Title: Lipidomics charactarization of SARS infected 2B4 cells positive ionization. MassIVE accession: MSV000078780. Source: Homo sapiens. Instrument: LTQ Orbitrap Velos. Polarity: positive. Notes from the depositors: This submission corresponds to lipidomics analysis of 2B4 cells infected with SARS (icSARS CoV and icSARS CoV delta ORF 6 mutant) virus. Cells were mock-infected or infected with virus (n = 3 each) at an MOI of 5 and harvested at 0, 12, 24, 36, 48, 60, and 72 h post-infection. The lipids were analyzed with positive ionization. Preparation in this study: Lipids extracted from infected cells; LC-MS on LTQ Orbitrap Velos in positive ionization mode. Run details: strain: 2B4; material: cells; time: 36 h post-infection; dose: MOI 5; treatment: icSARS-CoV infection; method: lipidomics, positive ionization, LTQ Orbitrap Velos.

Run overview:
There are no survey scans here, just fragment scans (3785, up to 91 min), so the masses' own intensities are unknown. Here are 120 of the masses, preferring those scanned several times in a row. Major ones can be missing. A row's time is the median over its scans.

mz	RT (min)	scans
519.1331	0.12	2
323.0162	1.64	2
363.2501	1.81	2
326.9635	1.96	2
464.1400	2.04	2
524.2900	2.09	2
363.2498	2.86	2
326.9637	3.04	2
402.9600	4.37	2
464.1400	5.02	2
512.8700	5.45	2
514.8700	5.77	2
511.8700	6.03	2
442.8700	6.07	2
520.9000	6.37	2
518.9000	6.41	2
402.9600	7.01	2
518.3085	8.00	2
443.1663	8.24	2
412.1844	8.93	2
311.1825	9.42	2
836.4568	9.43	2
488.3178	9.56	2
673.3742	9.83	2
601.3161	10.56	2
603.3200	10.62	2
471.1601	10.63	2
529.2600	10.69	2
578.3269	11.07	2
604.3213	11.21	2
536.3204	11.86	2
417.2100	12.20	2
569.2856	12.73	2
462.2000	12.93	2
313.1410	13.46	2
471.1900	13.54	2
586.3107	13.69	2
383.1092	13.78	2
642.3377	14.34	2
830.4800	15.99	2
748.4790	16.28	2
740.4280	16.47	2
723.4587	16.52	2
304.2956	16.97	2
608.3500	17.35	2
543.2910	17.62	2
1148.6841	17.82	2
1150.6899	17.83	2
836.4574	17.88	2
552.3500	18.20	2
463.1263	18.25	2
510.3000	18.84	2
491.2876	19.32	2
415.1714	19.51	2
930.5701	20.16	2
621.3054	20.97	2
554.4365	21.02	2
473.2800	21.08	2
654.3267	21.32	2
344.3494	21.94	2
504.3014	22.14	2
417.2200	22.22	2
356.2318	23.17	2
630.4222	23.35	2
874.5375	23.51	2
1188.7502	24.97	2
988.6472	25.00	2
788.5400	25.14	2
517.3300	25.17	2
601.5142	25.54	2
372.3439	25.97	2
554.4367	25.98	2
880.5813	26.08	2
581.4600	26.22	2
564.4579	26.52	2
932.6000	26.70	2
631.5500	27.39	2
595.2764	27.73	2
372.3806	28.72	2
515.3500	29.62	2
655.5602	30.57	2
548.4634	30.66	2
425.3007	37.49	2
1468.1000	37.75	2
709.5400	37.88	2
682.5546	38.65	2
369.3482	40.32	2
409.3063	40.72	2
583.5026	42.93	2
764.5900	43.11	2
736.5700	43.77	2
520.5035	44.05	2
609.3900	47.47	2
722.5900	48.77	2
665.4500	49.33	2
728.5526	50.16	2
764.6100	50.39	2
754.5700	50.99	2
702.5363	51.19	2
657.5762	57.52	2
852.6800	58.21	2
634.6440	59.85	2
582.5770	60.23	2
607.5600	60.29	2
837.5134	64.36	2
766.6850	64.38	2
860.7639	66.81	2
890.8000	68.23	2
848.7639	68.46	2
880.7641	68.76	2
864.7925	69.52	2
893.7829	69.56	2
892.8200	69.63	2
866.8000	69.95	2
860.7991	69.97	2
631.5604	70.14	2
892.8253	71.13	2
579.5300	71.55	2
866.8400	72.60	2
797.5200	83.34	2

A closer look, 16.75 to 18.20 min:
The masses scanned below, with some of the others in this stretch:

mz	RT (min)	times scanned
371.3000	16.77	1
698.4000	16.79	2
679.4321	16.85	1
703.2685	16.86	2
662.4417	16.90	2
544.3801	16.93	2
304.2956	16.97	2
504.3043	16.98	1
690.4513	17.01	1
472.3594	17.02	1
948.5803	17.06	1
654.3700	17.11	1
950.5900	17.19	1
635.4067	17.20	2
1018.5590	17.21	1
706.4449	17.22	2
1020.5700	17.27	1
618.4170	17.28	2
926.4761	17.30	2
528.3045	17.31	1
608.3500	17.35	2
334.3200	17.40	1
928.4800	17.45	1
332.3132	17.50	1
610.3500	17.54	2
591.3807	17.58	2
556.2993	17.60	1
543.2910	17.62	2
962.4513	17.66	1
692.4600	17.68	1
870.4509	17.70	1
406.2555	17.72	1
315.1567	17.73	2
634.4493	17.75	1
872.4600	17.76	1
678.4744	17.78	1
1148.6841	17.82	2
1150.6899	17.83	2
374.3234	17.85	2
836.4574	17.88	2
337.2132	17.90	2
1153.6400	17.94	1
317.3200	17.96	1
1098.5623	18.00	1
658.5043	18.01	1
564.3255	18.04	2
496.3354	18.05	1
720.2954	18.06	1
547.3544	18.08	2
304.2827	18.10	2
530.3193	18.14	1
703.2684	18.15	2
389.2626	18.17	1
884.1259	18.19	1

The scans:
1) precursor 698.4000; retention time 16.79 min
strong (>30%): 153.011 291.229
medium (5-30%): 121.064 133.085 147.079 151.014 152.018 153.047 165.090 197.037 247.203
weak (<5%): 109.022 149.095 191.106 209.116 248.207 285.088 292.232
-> Fragments with one fitting formula: 133.085 C6H13O3+, 121.064 C8H9O+.

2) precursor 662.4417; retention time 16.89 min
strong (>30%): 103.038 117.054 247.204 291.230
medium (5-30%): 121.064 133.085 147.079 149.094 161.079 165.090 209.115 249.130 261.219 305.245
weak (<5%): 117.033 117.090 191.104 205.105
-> [M+NH4]+ of C34H60O11; a weak lead is CCCCCCCCCc1ccc(OCCOCCOCCOCCOCCOCCOCCOCCOCC(=O)OC)cc1 or something close to it.
Peaks: 305.245: C20H33O2+; 291.230: C19H31O2+; 261.219: C18H29O+; 247.204: C17H27O+; 209.115: C12H17O3+; 165.090: C10H13O2+; 161.079: C7H13O4+; 149.094: C10H13O+; 147.079: C10H11O+; 133.085: C6H13O3+; 121.064: C8H9O+; 117.054: C5H9O3+; 103.038: C4H7O3+
Structure candidates for C34H60O11 [M+NH4]+, most likely first: CCCCCCCCCc1ccc(OCCOCCOCCOCCOCCOCCOCCOCCOCC(=O)OC)cc1, p=41%; CCCCCCCCCc1ccc(OCCOCCOCCOCCOCCOCCOCCOCCOCCC(=O)O)cc1, p=17%; something else, p=42%

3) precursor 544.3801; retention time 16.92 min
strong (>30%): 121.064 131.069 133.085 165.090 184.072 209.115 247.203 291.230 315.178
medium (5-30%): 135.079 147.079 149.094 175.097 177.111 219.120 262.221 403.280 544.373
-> Fragments with one fitting formula: 135.079 C9H11O+, 133.085 C6H13O3+, 131.069 C6H11O3+, 121.064 C8H9O+. Commonly read as 133.085 (polyethylene glycol unit), though other structures fit.

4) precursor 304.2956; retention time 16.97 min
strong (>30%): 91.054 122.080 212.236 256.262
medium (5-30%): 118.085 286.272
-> Fragments with one fitting formula: 118.085 C5H12NO2+, 91.054 C7H7+. Commonly read as 91.054 (benzyl or tropylium), though other structures fit.

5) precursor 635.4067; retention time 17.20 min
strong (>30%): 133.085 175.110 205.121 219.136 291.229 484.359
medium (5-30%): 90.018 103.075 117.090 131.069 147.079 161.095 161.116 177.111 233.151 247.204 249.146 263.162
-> Tentative formulas, best first: C31H59N2O11+, score 0.08. Fragments with one fitting formula: 161.116 C8H17O3+, 133.085 C6H13O3+, 131.069 C6H11O3+, 117.090 C6H13O2+, 103.075 C5H11O2+. Commonly read as 133.085 (polyethylene glycol unit), though other structures fit.

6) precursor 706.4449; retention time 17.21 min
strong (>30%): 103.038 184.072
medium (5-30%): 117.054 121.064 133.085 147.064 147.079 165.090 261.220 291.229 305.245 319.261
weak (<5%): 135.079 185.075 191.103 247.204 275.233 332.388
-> Fragments with one fitting formula: 147.064 C6H11O4+, 133.085 C6H13O3+, 121.064 C8H9O+, 117.054 C5H9O3+, 103.038 C4H7O3+. Commonly read as 133.085 (polyethylene glycol unit), though other structures fit.

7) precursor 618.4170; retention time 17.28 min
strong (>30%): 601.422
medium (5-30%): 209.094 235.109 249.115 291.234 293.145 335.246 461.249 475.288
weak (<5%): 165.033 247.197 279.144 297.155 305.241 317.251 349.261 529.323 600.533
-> Best ion formula, uncertain: C32H60NO10+. A better scan would help confirm this.

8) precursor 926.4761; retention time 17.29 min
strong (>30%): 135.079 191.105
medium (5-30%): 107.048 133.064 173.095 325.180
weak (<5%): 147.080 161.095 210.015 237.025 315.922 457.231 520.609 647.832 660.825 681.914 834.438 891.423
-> [M+NH4]+ of C57H64O10; best candidate, uncertain: CC(C)(c1ccc(OCC(O)COc2ccc(C(C)(C)c3ccc(OCC4CO4)cc3)cc2)cc1)c1ccc(OCC(O)COc2ccc(C(C)(C)c3ccc(OCC4CO4)cc3)cc2)cc1.
Peaks: 191.105: C12H15O2+; 173.095: C12H13O+; 147.080: C10H11O+; 135.079: C9H11O+; 133.064: C9H9O+; 107.048: C7H7O+
Structure candidates for C57H64O10 [M+NH4]+, most likely first: CC(C)(c1ccc(OCC(O)COc2ccc(C(C)(C)c3ccc(OCC4CO4)cc3)cc2)cc1)c1ccc(OCC(O)COc2ccc(C(C)(C)c3ccc(OCC4CO4)cc3)cc2)cc1, p=63%; something else, p=37%

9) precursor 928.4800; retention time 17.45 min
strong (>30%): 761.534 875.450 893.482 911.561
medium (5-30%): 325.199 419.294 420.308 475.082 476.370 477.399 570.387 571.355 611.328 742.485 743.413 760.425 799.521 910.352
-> Best ion formula, uncertain: C57H68NO10+. What was isolated is the M+2 isotope of that ion.

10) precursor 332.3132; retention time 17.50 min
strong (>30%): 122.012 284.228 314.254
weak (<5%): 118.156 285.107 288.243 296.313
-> Best ion formula, uncertain: C19H42NO3+. This ion alone may not settle the call.

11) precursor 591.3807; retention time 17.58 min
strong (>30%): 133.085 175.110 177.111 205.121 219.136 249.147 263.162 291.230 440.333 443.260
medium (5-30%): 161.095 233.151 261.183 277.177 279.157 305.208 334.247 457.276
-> Tentative formulas, best first: C29H55N2O10+, score 0.28; C32H56NaO8+, score 0.10. Fragments with one fitting formula: 133.085 C6H13O3+. Commonly read as 133.085 (polyethylene glycol unit), though other structures fit.

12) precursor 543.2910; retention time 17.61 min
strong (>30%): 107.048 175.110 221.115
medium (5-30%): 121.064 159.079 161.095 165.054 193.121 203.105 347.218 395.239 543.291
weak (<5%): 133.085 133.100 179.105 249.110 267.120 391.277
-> Tentative formulas, best first: C31H43O8+, score 0.88. Under C31H43O8+: assigned product ions: 395.239 C22H35O6+, 347.218 C21H31O4+, 221.115 C13H17O3+, 203.105 C13H15O2+, 193.121 C12H17O2+, 175.110 C12H15O+, 165.054 C9H9O3+, 161.095 C11H13O+, 159.079 C11H11O+, 121.064 C8H9O+, 107.048 C7H7O+.

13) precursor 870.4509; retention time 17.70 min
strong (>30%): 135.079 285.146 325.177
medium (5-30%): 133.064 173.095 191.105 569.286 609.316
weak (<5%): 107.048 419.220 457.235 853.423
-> C54H64NO9+; most likely C54H60O9 as [M+NH4]+. No structure assigned.
Peaks: 609.316: C39H45O6+; 569.286: C36H41O6+; 457.235: C30H33O4+; 325.177: C21H25O3+; 285.146: C18H21O3+; 191.105: C12H15O2+; 173.095: C12H13O+; 135.079: C9H11O+; 133.064: C9H9O+
Structure candidates for C54H60O9 [M+NH4]+, most likely first: CC1(C)c2ccc(cc2)OCC(O)COc2ccc(cc2)C(C)(C)c2ccc(cc2)OCC(O)COc2ccc(cc2)C(C)(C)c2ccc(cc2)OCC(O)COc2ccc1cc2, p=16%; CC(C)(c1ccc(O)cc1)c1ccc(OCC(O)COc2ccc(C(C)(C)c3ccc(OCC(O)COc4ccc(C(C)(C)c5ccc(OCC6CO6)cc5)cc4)cc3)cc2)cc1 (in silico), p=6%; C=C(C)c1ccccc1OCC(O)COc1ccc(C(C)(C)c2ccc(OCC(O)COc3ccc(C(C)(C)c4ccc(OCC(O)COc5ccccc5)cc4)cc3)cc2)cc1 (in silico), p=3%; something else, p=75%

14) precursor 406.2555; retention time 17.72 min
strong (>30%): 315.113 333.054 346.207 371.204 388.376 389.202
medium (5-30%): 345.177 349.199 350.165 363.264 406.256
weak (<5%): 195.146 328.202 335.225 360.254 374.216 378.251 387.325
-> Best ion formula, uncertain: C23H36NO5+. A better scan would help confirm this. Some main peaks are unassigned, so the spectrum may be mixed.

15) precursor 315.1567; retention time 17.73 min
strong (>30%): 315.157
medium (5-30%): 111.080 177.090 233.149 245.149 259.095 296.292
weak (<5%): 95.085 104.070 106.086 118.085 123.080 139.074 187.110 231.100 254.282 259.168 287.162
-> Best ion formula, uncertain: C19H23O4+. A better scan would help confirm this.
Peaks: 315.157: C19H23O4+ (precursor); 287.162: C18H23O3+ loss of CO; 259.168: C17H23O2+ loss of C2O2; 259.095: C15H15O4+ loss of C4H8; 231.100: C14H15O3+ loss of C5H8O; 187.110: C13H15O+; 177.090: C11H13O2+; 139.074: C8H11O2+; 123.080: C8H11O+; 111.080: C7H11O+; 95.085: C7H11+

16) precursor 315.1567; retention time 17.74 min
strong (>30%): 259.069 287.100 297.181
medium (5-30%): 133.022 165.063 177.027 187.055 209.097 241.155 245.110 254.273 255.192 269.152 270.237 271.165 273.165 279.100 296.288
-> Best ion formula, uncertain: C19H23O4+. A better scan would help confirm this.

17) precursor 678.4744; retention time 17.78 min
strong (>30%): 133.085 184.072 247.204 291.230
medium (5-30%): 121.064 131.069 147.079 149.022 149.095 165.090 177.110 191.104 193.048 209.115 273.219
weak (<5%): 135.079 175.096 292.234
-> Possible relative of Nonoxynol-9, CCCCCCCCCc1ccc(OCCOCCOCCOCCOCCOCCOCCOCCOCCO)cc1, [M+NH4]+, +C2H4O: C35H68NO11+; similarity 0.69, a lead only. Fragments with one fitting formula: 149.095 C10H13O+, 133.085 C6H13O3+, 131.069 C6H11O3+, 121.064 C8H9O+. Commonly read as 133.085 (polyethylene glycol unit), though other structures fit.

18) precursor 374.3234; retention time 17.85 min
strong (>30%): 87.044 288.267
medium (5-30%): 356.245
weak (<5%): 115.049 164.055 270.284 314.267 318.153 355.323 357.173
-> Best ion formula, uncertain: C21H44NO4+. A better scan would help confirm this.
Peaks: 288.267: C20H34N+; 87.044: C4H7O2+

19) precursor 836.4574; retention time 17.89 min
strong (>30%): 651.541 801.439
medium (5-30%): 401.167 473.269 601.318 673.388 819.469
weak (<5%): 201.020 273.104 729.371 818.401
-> Best ion formula, uncertain: C40H70NO17+. A better scan would help confirm this. Some main peaks are unassigned, so the spectrum may be mixed.

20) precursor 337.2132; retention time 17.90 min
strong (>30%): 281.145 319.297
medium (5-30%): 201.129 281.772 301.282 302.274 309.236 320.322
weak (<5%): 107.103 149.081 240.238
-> Best ion formula, uncertain: C23H29O2+. This ion alone may not settle the call. Some main peaks are unassigned, so the spectrum may be mixed.

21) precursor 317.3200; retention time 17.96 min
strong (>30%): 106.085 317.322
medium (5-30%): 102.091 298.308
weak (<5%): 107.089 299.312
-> Fragments with one fitting formula: 106.085 C4H12NO2+, 102.091 C5H12NO+.

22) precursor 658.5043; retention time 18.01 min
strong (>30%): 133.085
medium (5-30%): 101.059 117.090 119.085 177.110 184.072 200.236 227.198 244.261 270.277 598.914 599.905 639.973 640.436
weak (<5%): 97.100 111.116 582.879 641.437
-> Best ion formula, uncertain: C33H72NO11+. Class: Organooxygen compounds.
Peaks: 270.277: C17H36NO+; 244.261: C15H34NO+; 227.198: C14H27O2+; 200.236: C13H30N+; 177.110: C8H17O4+; 133.085: C6H13O3+; 119.085: C9H11+; 117.090: C6H13O2+; 111.116: C8H15+; 101.059: C5H9O2+

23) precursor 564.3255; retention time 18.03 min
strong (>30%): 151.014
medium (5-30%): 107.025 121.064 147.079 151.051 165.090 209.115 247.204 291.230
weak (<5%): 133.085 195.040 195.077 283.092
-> Tentative formulas, best first: C27H51NO9P+, score 0.54. If right, neutral C27H50NO9P, [M+H]+. Under C27H51NO9P+: fragments: 291.230 C19H31O2+, 247.204 C17H27O+, 209.115 C12H17O3+, 195.040 C6H12O5P+, 165.090 C10H13O2+, 151.051 C5H12O3P+, 151.014 C4H8O4P+, 147.079 C10H11O+, 121.064 C8H9O+.

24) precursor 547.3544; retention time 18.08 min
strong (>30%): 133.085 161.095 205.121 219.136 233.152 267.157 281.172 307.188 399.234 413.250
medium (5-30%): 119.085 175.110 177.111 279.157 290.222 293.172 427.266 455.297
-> Tentative formulas, best first: C27H51N2O9+, score 0.46. Fragments with one fitting formula: 133.085 C6H13O3+, 119.085 C9H11+. Commonly read as 133.085 (polyethylene glycol unit), though other structures fit.

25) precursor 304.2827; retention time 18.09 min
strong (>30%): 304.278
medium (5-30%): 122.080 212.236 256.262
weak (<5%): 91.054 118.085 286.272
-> Tentative formulas, best first: C17H38NO3+, score 0.85. If right, neutral C17H37NO3, [M+H]+. Under C17H38NO3+: peaks explained: 286.272 C17H36NO2+, 256.262 C16H34NO+, 212.236 C14H30N+, 122.080 C4H12NO3+, 118.085 C5H12NO2+, 91.054 C7H7+. Losses from the precursor: H2O to 286.272.

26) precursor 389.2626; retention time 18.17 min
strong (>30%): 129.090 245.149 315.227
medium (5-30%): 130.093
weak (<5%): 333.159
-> Tentative formulas, best first: C22H38NaO4+, score 0.18. Fragments with one fitting formula: 129.090 C7H13O2+.

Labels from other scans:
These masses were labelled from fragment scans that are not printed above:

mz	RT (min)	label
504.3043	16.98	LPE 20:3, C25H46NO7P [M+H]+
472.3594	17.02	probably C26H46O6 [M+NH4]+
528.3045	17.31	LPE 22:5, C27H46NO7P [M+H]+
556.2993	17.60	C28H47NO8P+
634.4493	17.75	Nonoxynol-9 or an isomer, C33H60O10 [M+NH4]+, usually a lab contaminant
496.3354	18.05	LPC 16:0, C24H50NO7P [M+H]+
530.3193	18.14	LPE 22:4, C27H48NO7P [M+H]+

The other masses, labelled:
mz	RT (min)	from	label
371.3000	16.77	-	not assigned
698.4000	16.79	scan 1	not assigned
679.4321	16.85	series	likely a PEG-type polymer or detergent, in a series 44.026 Da apart in neutral mass
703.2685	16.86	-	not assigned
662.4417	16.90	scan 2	tentatively CCCCCCCCCc1ccc(OCCOCCOCCOCCOCCOCCOCCOCCOCC(=O)OC)cc1 or an isomer, C34H60O11 [M+NH4]+, usually a lab contaminant
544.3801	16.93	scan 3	not assigned
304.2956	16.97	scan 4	not assigned
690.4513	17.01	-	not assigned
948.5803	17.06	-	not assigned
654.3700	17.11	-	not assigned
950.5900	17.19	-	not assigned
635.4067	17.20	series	likely a PEG-type polymer or detergent, in a series 44.026 Da apart in neutral mass
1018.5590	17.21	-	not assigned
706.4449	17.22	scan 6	not assigned
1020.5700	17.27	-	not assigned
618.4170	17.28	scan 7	tentatively C32H60NO10+
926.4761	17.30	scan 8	tentatively CC(C)(c1ccc(OCC(O)COc2ccc(C(C)(C)c3ccc(OCC4CO4)cc3)cc2)cc1)c1ccc(OCC(O)COc2ccc(C(C)(C)c3ccc(OCC4CO4)cc3)cc2)cc1, C57H64O10 [M+NH4]+, usually a lab contaminant
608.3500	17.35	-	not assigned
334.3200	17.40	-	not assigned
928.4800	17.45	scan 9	perhaps an isotope peak of C57H68NO10+
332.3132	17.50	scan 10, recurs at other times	tentatively C19H42NO3+ (perhaps background, or a peak's tail)
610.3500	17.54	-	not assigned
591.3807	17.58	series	likely a PEG-type polymer or detergent, in a series 44.026 Da apart in neutral mass
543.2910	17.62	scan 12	not assigned
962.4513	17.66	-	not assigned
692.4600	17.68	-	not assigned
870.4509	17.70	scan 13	probably C54H60O9 [M+NH4]+
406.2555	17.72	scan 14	tentatively C23H36NO5+ (the spectrum may be mixed)
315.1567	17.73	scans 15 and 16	tentatively C19H23O4+
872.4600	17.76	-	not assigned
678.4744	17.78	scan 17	not assigned
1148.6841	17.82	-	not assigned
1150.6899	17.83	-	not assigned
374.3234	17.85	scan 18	tentatively C21H44NO4+
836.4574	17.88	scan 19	tentatively C40H70NO17+ (the spectrum may be mixed)
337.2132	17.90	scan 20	tentatively C23H29O2+ (the spectrum may be mixed)
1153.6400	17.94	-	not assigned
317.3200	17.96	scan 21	not assigned
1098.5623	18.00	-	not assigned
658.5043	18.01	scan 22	tentatively C33H72NO11+
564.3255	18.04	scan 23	not assigned
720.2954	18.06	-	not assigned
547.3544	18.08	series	likely a PEG-type polymer or detergent, in a series 44.026 Da apart in neutral mass
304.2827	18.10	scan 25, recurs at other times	not assigned (perhaps background, or a peak's tail)
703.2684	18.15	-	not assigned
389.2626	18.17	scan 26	not assigned
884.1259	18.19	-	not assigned